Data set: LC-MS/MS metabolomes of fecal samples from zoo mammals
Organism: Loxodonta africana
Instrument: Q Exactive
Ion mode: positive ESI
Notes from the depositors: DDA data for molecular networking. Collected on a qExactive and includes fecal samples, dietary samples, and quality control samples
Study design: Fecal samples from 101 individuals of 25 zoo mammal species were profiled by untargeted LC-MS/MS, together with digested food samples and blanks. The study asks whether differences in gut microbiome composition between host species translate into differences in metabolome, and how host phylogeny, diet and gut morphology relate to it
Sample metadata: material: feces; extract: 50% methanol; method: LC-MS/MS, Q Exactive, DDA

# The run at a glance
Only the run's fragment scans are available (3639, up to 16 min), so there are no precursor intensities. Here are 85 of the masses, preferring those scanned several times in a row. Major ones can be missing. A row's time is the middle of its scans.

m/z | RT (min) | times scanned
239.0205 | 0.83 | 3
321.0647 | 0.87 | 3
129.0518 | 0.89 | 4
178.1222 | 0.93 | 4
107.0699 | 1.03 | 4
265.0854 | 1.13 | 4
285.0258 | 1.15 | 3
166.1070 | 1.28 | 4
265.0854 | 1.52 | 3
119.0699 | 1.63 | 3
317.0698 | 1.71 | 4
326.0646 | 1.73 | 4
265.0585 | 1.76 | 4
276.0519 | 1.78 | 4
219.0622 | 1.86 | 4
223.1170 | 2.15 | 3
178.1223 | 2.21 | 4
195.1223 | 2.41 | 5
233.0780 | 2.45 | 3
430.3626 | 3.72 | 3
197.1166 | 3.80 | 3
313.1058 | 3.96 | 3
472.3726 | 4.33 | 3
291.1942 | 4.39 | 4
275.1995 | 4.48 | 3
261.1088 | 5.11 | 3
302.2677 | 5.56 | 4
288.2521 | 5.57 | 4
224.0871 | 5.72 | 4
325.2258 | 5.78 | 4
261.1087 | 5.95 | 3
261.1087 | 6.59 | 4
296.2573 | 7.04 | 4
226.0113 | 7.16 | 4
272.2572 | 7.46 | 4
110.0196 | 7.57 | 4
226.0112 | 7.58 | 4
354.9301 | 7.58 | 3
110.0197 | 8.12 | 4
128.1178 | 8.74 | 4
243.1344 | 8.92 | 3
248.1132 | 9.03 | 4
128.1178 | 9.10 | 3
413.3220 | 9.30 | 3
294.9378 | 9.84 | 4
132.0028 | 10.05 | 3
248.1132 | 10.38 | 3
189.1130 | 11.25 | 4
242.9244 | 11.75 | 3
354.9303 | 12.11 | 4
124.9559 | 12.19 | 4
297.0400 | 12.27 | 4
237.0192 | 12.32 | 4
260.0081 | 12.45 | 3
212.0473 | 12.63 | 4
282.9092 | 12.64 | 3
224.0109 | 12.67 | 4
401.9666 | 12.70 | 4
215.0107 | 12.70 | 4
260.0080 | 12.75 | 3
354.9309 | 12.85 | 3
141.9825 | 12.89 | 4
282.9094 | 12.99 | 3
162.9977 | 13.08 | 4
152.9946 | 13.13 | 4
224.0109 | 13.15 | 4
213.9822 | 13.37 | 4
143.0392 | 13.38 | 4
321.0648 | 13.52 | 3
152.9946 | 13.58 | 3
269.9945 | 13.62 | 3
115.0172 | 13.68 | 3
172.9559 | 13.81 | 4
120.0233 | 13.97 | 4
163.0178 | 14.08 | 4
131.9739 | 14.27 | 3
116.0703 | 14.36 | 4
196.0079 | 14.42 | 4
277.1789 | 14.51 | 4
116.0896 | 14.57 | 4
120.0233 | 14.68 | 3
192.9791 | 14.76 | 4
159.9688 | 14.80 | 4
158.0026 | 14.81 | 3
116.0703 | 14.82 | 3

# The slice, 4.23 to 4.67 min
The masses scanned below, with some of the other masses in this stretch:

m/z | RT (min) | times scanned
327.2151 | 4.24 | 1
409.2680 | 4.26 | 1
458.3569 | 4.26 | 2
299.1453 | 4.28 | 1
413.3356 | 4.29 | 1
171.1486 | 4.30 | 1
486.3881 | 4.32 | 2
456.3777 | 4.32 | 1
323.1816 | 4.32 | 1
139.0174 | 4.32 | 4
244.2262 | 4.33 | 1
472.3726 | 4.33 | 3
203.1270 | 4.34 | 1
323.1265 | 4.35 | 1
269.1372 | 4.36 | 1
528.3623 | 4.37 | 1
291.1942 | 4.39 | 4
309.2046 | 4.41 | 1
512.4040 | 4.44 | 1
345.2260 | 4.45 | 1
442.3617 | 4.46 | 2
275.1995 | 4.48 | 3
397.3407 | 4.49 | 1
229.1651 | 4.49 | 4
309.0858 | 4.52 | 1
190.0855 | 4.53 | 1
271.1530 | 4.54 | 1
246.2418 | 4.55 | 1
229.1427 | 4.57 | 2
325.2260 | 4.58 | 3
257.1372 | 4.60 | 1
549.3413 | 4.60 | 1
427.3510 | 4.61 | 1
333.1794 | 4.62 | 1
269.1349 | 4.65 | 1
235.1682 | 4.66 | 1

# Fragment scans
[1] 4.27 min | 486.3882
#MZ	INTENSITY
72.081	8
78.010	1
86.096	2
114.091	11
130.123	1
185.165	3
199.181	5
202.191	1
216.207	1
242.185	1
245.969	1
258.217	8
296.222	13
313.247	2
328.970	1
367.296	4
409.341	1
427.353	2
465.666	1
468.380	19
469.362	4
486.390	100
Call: Ion formula probably C26H52N3O5+. Estimated probability 0.78.
Peak assignments: 72.081 = C4H10N+; 86.096 = C5H12N+; 114.091 = C6H12NO+; 130.123 = C7H16NO+; 185.165 = C10H21N2O+; 199.181 = C11H23N2O+; 202.191 = C10H24N3O+; 216.207 = C11H26N3O+; 258.217 = C13H28N3O2+; 296.222 = C17H30NO3+ (C9H22N2O2 lost); 313.247 = C17H33N2O3+ (C9H19NO2 lost); 367.296 = C21H39N2O3+ (C5H13NO2 lost); 409.341 = C24H45N2O3+ (C2H7NO2 lost); 427.353 = C24H47N2O4+ (C2H5NO lost); 468.380 = C26H50N3O4+ (H2O lost); 469.362 = C26H49N2O5+ (NH3 lost); 486.390 = C26H52N3O5+ (precursor)

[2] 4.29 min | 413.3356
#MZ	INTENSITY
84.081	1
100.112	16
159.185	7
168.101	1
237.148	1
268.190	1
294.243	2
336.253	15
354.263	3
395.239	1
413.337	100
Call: Formula only (level 4): C23H44N2O4, [M+H]+.
Peak assignments: 84.081 = C5H10N+; 100.112 = C6H14N+; 159.185 = C9H23N2+; 168.101 = C9H14NO2+; 268.190 = C15H26NO3+ (C8H19NO lost); 294.243 = C18H32NO2+ (C5H13NO2 lost); 336.253 = C20H34NO3+; 354.263 = C20H36NO4+ (C3H9N lost); 413.337 = C23H45N2O4+ (precursor)

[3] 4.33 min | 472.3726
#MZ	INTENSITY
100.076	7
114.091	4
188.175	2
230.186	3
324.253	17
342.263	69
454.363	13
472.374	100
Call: Likely formula C25H49N3O5 ([M+H]+, ion C25H50N3O5+). Estimated probability 0.72. Class: Fatty Acyls.
Peak assignments: 100.076 = C5H10NO+; 114.091 = C6H12NO+; 230.186 = C11H24N3O2+; 324.253 = C19H34NO3+ (C6H16N2O2 lost); 342.263 = C19H36NO4+ (C6H14N2O lost); 454.363 = C25H48N3O4+ (H2O lost); 472.374 = C25H50N3O5+ (precursor)

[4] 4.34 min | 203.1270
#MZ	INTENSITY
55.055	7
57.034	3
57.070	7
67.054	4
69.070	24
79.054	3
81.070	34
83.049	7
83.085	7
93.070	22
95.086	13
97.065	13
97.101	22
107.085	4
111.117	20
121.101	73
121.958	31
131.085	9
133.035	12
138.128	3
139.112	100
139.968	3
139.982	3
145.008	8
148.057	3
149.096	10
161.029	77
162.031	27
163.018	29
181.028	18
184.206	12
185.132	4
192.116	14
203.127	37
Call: Likely formula C10H18O4 ([M+H]+, ion C10H19O4+). Estimated probability 0.93. Class: Fatty Acyls.
Peak assignments: 55.055 = C4H7+ (C6H12O4 lost); 57.070 = C4H9+ (C6H10O4 lost); 67.054 = C5H7+ (C5H12O4 lost); 69.070 = C5H9+ (C5H10O4 lost); 81.070 = C6H9+ (C4H10O4 lost); 83.049 = C5H7O+ (C5H12O3 lost); 83.085 = C6H11+ (C4H8O4 lost); 93.070 = C7H9+; 95.086 = C7H11+ (C3H8O4 lost); 97.065 = C6H9O+ (C4H10O3 lost); 97.101 = C7H13+ (C3H6O4 lost); 107.085 = C8H11+; 111.117 = C8H15+ (C2H4O4 lost); 121.101 = C9H13+; 131.085 = C10H11+; 139.112 = C9H15O+ (CH2O2 + H2O lost); 149.096 = C10H13O+ (3 H2O lost); 203.127 = C10H19O4+ (precursor)
Possible structures for C10H18O4 [M+H]+ (probability): 0.48 Sebacic acid, O=C(O)CCCCCCCCC(=O)O; 0.52 none of these

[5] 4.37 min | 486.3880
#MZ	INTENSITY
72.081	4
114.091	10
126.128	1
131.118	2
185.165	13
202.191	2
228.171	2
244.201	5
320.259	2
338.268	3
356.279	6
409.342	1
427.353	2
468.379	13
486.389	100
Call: Likely formula C26H51N3O5 ([M+H]+, ion C26H52N3O5+). Estimated probability 0.86.
Peak assignments: 72.081 = C4H10N+; 114.091 = C6H12NO+; 126.128 = C8H16N+; 131.118 = C6H15N2O+; 185.165 = C10H21N2O+; 202.191 = C10H24N3O+; 228.171 = C11H22N3O2+; 244.201 = C12H26N3O2+; 338.268 = C20H36NO3+ (C6H16N2O2 lost); 356.279 = C20H38NO4+ (C6H14N2O lost); 409.342 = C24H45N2O3+ (C2H7NO2 lost); 427.353 = C24H47N2O4+ (C2H5NO lost); 468.379 = C26H50N3O4+ (H2O lost); 486.389 = C26H52N3O5+ (precursor)

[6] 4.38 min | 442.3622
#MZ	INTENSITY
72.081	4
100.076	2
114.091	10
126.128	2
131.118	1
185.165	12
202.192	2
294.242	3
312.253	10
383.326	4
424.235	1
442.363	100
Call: Likely formula C24H47N3O4 ([M+H]+, ion C24H48N3O4+). Estimated probability 0.99. Class: Fatty Acyls.
Peak assignments: 72.081 = C4H10N+; 100.076 = C5H10NO+; 114.091 = C6H12NO+; 126.128 = C8H16N+; 131.118 = C6H15N2O+; 185.165 = C10H21N2O+; 202.192 = C10H24N3O+; 294.242 = C18H32NO2+ (C6H16N2O2 lost); 312.253 = C18H34NO3+ (C6H14N2O lost); 383.326 = C22H43N2O3+ (C2H5NO lost); 442.363 = C24H48N3O4+ (precursor)
Possible structures for C24H47N3O4 [M+H]+ (probability): 0.15 CC(=O)NCCCCNCCCCNC(=O)CCCCCCCCCCCCC(=O)O (in silico); 0.85 none of these

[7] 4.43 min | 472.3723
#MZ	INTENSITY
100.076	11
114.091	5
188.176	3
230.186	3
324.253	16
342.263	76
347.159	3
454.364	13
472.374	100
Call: Likely formula C25H49N3O5 ([M+H]+, ion C25H50N3O5+). Estimated probability 0.72.
Peak assignments: 100.076 = C5H10NO+; 114.091 = C6H12NO+; 324.253 = C19H34NO3+ (C6H16N2O2 lost); 342.263 = C19H36NO4+ (C6H14N2O lost); 454.364 = C25H48N3O4+ (H2O lost); 472.374 = C25H50N3O5+ (precursor)

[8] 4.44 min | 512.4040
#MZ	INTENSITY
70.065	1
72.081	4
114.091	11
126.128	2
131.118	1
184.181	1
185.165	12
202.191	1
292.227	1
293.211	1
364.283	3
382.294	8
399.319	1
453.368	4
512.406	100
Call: Formula candidates: C28H54N3O5+, score 0.77. If right, neutral C28H53N3O5, [M+H]+. If C28H54N3O5+: assigned ions: 453.368 C26H49N2O4+, 382.294 C22H40NO4+, 293.211 C18H29O3+, 292.227 C18H30NO2+, 202.191 C10H24N3O+, 185.165 C10H21N2O+, 184.181 C10H22N3+, 131.118 C6H15N2O+, 126.128 C8H16N+, 114.091 C6H12NO+, 72.081 C4H10N+, 70.065 C4H8N+.

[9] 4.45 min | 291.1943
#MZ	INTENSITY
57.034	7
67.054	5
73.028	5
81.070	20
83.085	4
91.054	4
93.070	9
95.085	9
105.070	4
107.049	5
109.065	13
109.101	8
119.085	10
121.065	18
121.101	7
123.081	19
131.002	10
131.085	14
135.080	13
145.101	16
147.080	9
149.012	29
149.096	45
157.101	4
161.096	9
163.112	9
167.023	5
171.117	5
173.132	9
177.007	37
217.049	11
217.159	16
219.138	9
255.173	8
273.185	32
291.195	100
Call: The ion is C18H27O3+. Estimated probability 1.00.
Peak assignments: 57.034 = C3H5O+; 67.054 = C5H7+; 73.028 = C3H5O2+; 81.070 = C6H9+; 83.085 = C6H11+; 91.054 = C7H7+; 93.070 = C7H9+ (C11H18O3 lost); 95.085 = C7H11+ (C11H16O3 lost); 105.070 = C8H9+ (C10H18O3 lost); 107.049 = C7H7O+ (C11H20O2 lost); 109.065 = C7H9O+ (C11H18O2 lost); 109.101 = C8H13+ (C10H14O3 lost); 119.085 = C9H11+ (C9H16O3 lost); 121.065 = C8H9O+ (C10H18O2 lost); 121.101 = C9H13+ (C9H14O3 lost); 123.081 = C8H11O+ (C10H16O2 lost); 131.085 = C10H11+ (C8H16O3 lost); 135.080 = C9H11O+ (C9H16O2 lost); 145.101 = C11H13+ (C7H14O3 lost); 147.080 = C10H11O+ (C8H16O2 lost); 149.096 = C10H13O+ (C8H14O2 lost); 157.101 = C12H13+ (C6H14O3 lost); 161.096 = C11H13O+ (C7H14O2 lost); 163.112 = C11H15O+ (C7H12O2 lost); 171.117 = C13H15+ (C5H12O3 lost); 173.132 = C13H17+ (C5H10O3 lost); 217.159 = C15H21O+ (C3H6O2 lost); 219.138 = C14H19O2+ (C4H8O lost); 273.185 = C18H25O2+ (H2O lost); 291.195 = C18H27O3+ (precursor)

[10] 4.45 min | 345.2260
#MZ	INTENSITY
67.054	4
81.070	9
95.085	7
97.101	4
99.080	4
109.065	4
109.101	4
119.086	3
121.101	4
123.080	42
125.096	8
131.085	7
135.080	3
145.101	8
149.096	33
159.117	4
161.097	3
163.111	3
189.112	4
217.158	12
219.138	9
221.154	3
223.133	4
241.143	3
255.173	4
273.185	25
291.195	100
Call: Likely formula C18H32O6 ([M+H]+, ion C18H33O6+). Estimated probability 0.96.
Peak assignments: 67.054 = C5H7+; 81.070 = C6H9+; 95.085 = C7H11+; 99.080 = C6H11O+; 109.101 = C8H13+; 121.101 = C9H13+; 123.080 = C8H11O+; 125.096 = C8H13O+; 131.085 = C10H11+; 145.101 = C11H13+; 149.096 = C10H13O+; 189.112 = C9H17O4+ (C9H16O2 lost); 217.158 = C15H21O+; 255.173 = C18H23O+; 273.185 = C18H25O2+; 291.195 = C18H27O3+ (3 H2O lost)
Possible structures for C18H32O6 [M+H]+ (probability): 0.08 delta14-9-PhytoF, CCC(O)C=CC(O)C1CC(O)C(CCCCCCCC(=O)O)O1; 0.05 FA 18:2+4O, CCC(O)C1CC(O)C(C=CC(O)CCCCCCCC(=O)O)O1; 0.04 delta14-10-PhytoF, CCC(O)C=CC1OC(C(O)CCCCCCCC(=O)O)CC1O; 0.83 none of these

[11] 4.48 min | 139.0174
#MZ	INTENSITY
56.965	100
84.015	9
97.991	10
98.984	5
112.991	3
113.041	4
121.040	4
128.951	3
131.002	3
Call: Reads as calcium adduct ion (CaC4H7N2O+). Estimated probability 0.92.

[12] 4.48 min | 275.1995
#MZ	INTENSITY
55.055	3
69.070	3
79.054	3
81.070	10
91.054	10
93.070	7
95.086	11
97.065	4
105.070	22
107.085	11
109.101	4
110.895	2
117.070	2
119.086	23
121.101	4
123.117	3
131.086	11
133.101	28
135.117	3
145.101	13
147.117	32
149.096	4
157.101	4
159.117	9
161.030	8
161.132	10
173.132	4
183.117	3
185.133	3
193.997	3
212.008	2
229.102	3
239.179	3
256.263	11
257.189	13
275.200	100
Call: The ion is C18H27O2+. Estimated probability 1.00. Class: Fatty Acyls.
Peak assignments: 55.055 = C4H7+; 69.070 = C5H9+; 79.054 = C6H7+ (C12H20O2 lost); 81.070 = C6H9+ (C12H18O2 lost); 91.054 = C7H7+ (C11H20O2 lost); 93.070 = C7H9+ (C11H18O2 lost); 95.086 = C7H11+ (C11H16O2 lost); 97.065 = C6H9O+ (C12H18O lost); 105.070 = C8H9+ (C10H18O2 lost); 107.085 = C8H11+ (C10H16O2 lost); 109.101 = C8H13+ (C10H14O2 lost); 117.070 = C9H9+ (C9H18O2 lost); 119.086 = C9H11+ (C9H16O2 lost); 121.101 = C9H13+ (C9H14O2 lost); 123.117 = C9H15+ (C9H12O2 lost); 131.086 = C10H11+ (C8H16O2 lost); 133.101 = C10H13+ (C8H14O2 lost); 135.117 = C10H15+ (C8H12O2 lost); 145.101 = C11H13+ (C7H14O2 lost); 147.117 = C11H15+ (C7H12O2 lost); 149.096 = C10H13O+ (C8H14O lost); 157.101 = C12H13+ (C6H14O2 lost); 159.117 = C12H15+ (C6H12O2 lost); 161.132 = C12H17+ (C6H10O2 lost); 173.132 = C13H17+ (C5H10O2 lost); 185.133 = C14H17+ (C4H10O2 lost); 239.179 = C18H23+ (2 H2O lost); 257.189 = C18H25O+ (H2O lost); 275.200 = C18H27O2+ (precursor)

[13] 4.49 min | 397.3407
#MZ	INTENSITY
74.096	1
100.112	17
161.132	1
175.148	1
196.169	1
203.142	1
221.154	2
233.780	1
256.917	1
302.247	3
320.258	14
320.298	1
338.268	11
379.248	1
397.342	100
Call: Level 4: C23H44N2O3 | [M+H]+.
Peak assignments: 100.112 = C6H14N+; 175.148 = C13H19+; 203.142 = C14H19O+; 302.247 = C20H32NO+; 320.258 = C20H34NO2+; 338.268 = C20H36NO3+ (C3H9N lost); 397.342 = C23H45N2O3+ (precursor)

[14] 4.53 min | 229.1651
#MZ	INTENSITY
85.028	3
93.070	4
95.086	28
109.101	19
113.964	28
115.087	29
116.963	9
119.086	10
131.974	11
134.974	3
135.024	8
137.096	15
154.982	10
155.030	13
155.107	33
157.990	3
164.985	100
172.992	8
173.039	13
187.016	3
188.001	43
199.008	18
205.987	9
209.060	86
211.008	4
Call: The ion is C10H21N4O2+. This scan alone may not settle the call. Some main peaks are unassigned, so the spectrum may be mixed.

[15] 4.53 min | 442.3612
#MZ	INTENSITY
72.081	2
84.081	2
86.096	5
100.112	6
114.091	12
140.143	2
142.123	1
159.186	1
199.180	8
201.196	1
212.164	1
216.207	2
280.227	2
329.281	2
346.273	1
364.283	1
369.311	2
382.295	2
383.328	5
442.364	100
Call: Likely formula C24H47N3O4 ([M+H]+, ion C24H48N3O4+). Estimated probability 0.87. Class: Fatty Acyls. This scan alone may not settle the call.
Peak assignments: 72.081 = C4H10N+; 84.081 = C5H10N+; 86.096 = C5H12N+; 100.112 = C6H14N+; 114.091 = C6H12NO+; 140.143 = C9H18N+; 142.123 = C8H16NO+; 159.186 = C9H23N2+; 199.180 = C11H23N2O+; 201.196 = C11H25N2O+; 212.164 = C12H22NO2+; 216.207 = C11H26N3O+; 280.227 = C17H30NO2+ (C7H18N2O2 lost); 329.281 = C18H37N2O3+ (C6H11NO lost); 346.273 = C22H36NO2+; 369.311 = C21H41N2O3+ (C3H7NO lost); 382.295 = C22H40NO4+ (C2H8N2 lost); 442.364 = C24H48N3O4+ (precursor)
Possible structures for C24H47N3O4 [M+H]+ (probability): 0.12 CC(=O)NCCCCNCCCCNC(=O)CCCCCCCCCCCCC(=O)O (in silico); 0.88 none of these

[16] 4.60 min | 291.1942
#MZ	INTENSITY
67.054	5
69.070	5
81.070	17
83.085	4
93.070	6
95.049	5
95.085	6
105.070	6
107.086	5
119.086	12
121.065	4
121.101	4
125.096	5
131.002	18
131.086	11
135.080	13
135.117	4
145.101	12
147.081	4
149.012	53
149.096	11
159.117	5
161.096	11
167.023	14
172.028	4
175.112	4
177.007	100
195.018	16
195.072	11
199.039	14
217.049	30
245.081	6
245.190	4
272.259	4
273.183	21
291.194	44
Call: The ion is C18H27O3+. This scan alone may not settle the call. Some main peaks are unassigned, so the spectrum may be mixed.

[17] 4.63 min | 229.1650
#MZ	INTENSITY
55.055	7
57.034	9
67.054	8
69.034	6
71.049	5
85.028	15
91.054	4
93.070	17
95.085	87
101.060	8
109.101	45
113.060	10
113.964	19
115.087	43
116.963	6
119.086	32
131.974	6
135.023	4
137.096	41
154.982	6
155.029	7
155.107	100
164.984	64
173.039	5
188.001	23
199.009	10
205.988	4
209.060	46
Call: The ion is C10H21N4O2+. This scan alone may not settle the call. Estimated probability 0.97.
Peak assignments: 55.055 = C4H7+ (C6H14N4O2 lost); 57.034 = C3H5O+ (C7H16N4O lost); 67.054 = C5H7+ (C5H14N4O2 lost); 69.034 = C4H5O+ (C6H16N4O lost); 71.049 = C4H7O+ (C6H14N4O lost); 85.028 = C4H5O2+ (C6H16N4 lost); 91.054 = C7H7+; 93.070 = C7H9+ (C3H12N4O2 lost); 95.085 = C7H11+ (C3H10N4O2 lost); 101.060 = C5H9O2+ (C5H12N4 lost); 109.101 = C8H13+ (C2H8N4O2 lost); 113.060 = C6H9O2+ (C4H12N4 lost); 115.087 = C5H11N2O+ (C5H10N2O lost)
Possible structures for C5H10N2O [2M+H]+ (probability): 0.15 N-Nitrosopiperidine (NPIP), O=NN1CCCCC1; 0.06 1,3-Dimethyl-2-imidazolidinone, CN1CCN(C)C1=O; 0.79 none of these

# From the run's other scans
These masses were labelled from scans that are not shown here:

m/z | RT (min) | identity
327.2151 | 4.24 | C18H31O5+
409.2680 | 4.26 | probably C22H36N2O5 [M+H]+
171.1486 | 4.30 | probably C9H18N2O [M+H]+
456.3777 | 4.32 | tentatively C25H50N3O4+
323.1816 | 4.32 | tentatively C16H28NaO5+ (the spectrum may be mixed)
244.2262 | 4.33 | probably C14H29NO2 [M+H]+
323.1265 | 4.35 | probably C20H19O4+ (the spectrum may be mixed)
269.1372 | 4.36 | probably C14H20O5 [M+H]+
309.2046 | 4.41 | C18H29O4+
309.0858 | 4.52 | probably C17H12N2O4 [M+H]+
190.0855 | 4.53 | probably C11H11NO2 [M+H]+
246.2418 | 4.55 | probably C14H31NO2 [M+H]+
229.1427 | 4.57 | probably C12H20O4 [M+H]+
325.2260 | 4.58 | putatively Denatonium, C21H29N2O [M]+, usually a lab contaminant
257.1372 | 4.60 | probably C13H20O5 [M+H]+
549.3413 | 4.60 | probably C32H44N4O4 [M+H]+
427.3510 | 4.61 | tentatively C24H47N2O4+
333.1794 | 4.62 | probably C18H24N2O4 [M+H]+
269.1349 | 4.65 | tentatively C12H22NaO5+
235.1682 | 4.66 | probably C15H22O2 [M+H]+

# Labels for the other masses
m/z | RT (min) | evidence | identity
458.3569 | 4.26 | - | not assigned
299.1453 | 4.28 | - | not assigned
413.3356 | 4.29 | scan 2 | probably C23H44N2O4 [M+H]+
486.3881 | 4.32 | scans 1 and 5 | probably C26H51N3O5 [M+H]+
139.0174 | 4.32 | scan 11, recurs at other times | probably a calcium adduct ion (perhaps background, or a peak's tail)
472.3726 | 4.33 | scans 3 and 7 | probably C25H49N3O5 [M+H]+
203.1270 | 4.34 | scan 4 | probably C10H18O4 [M+H]+
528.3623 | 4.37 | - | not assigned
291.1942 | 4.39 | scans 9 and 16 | C18H27O3+
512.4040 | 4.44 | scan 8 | not assigned
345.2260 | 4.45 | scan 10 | probably C18H32O6 [M+H]+
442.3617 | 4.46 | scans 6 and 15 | probably C24H47N3O4 [M+H]+
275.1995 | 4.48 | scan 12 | C18H27O2+
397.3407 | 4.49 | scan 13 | probably C23H44N2O3 [M+H]+
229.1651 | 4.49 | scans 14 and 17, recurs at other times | probably C10H21N4O2+ (the spectrum may be mixed) (perhaps background, or a peak's tail)
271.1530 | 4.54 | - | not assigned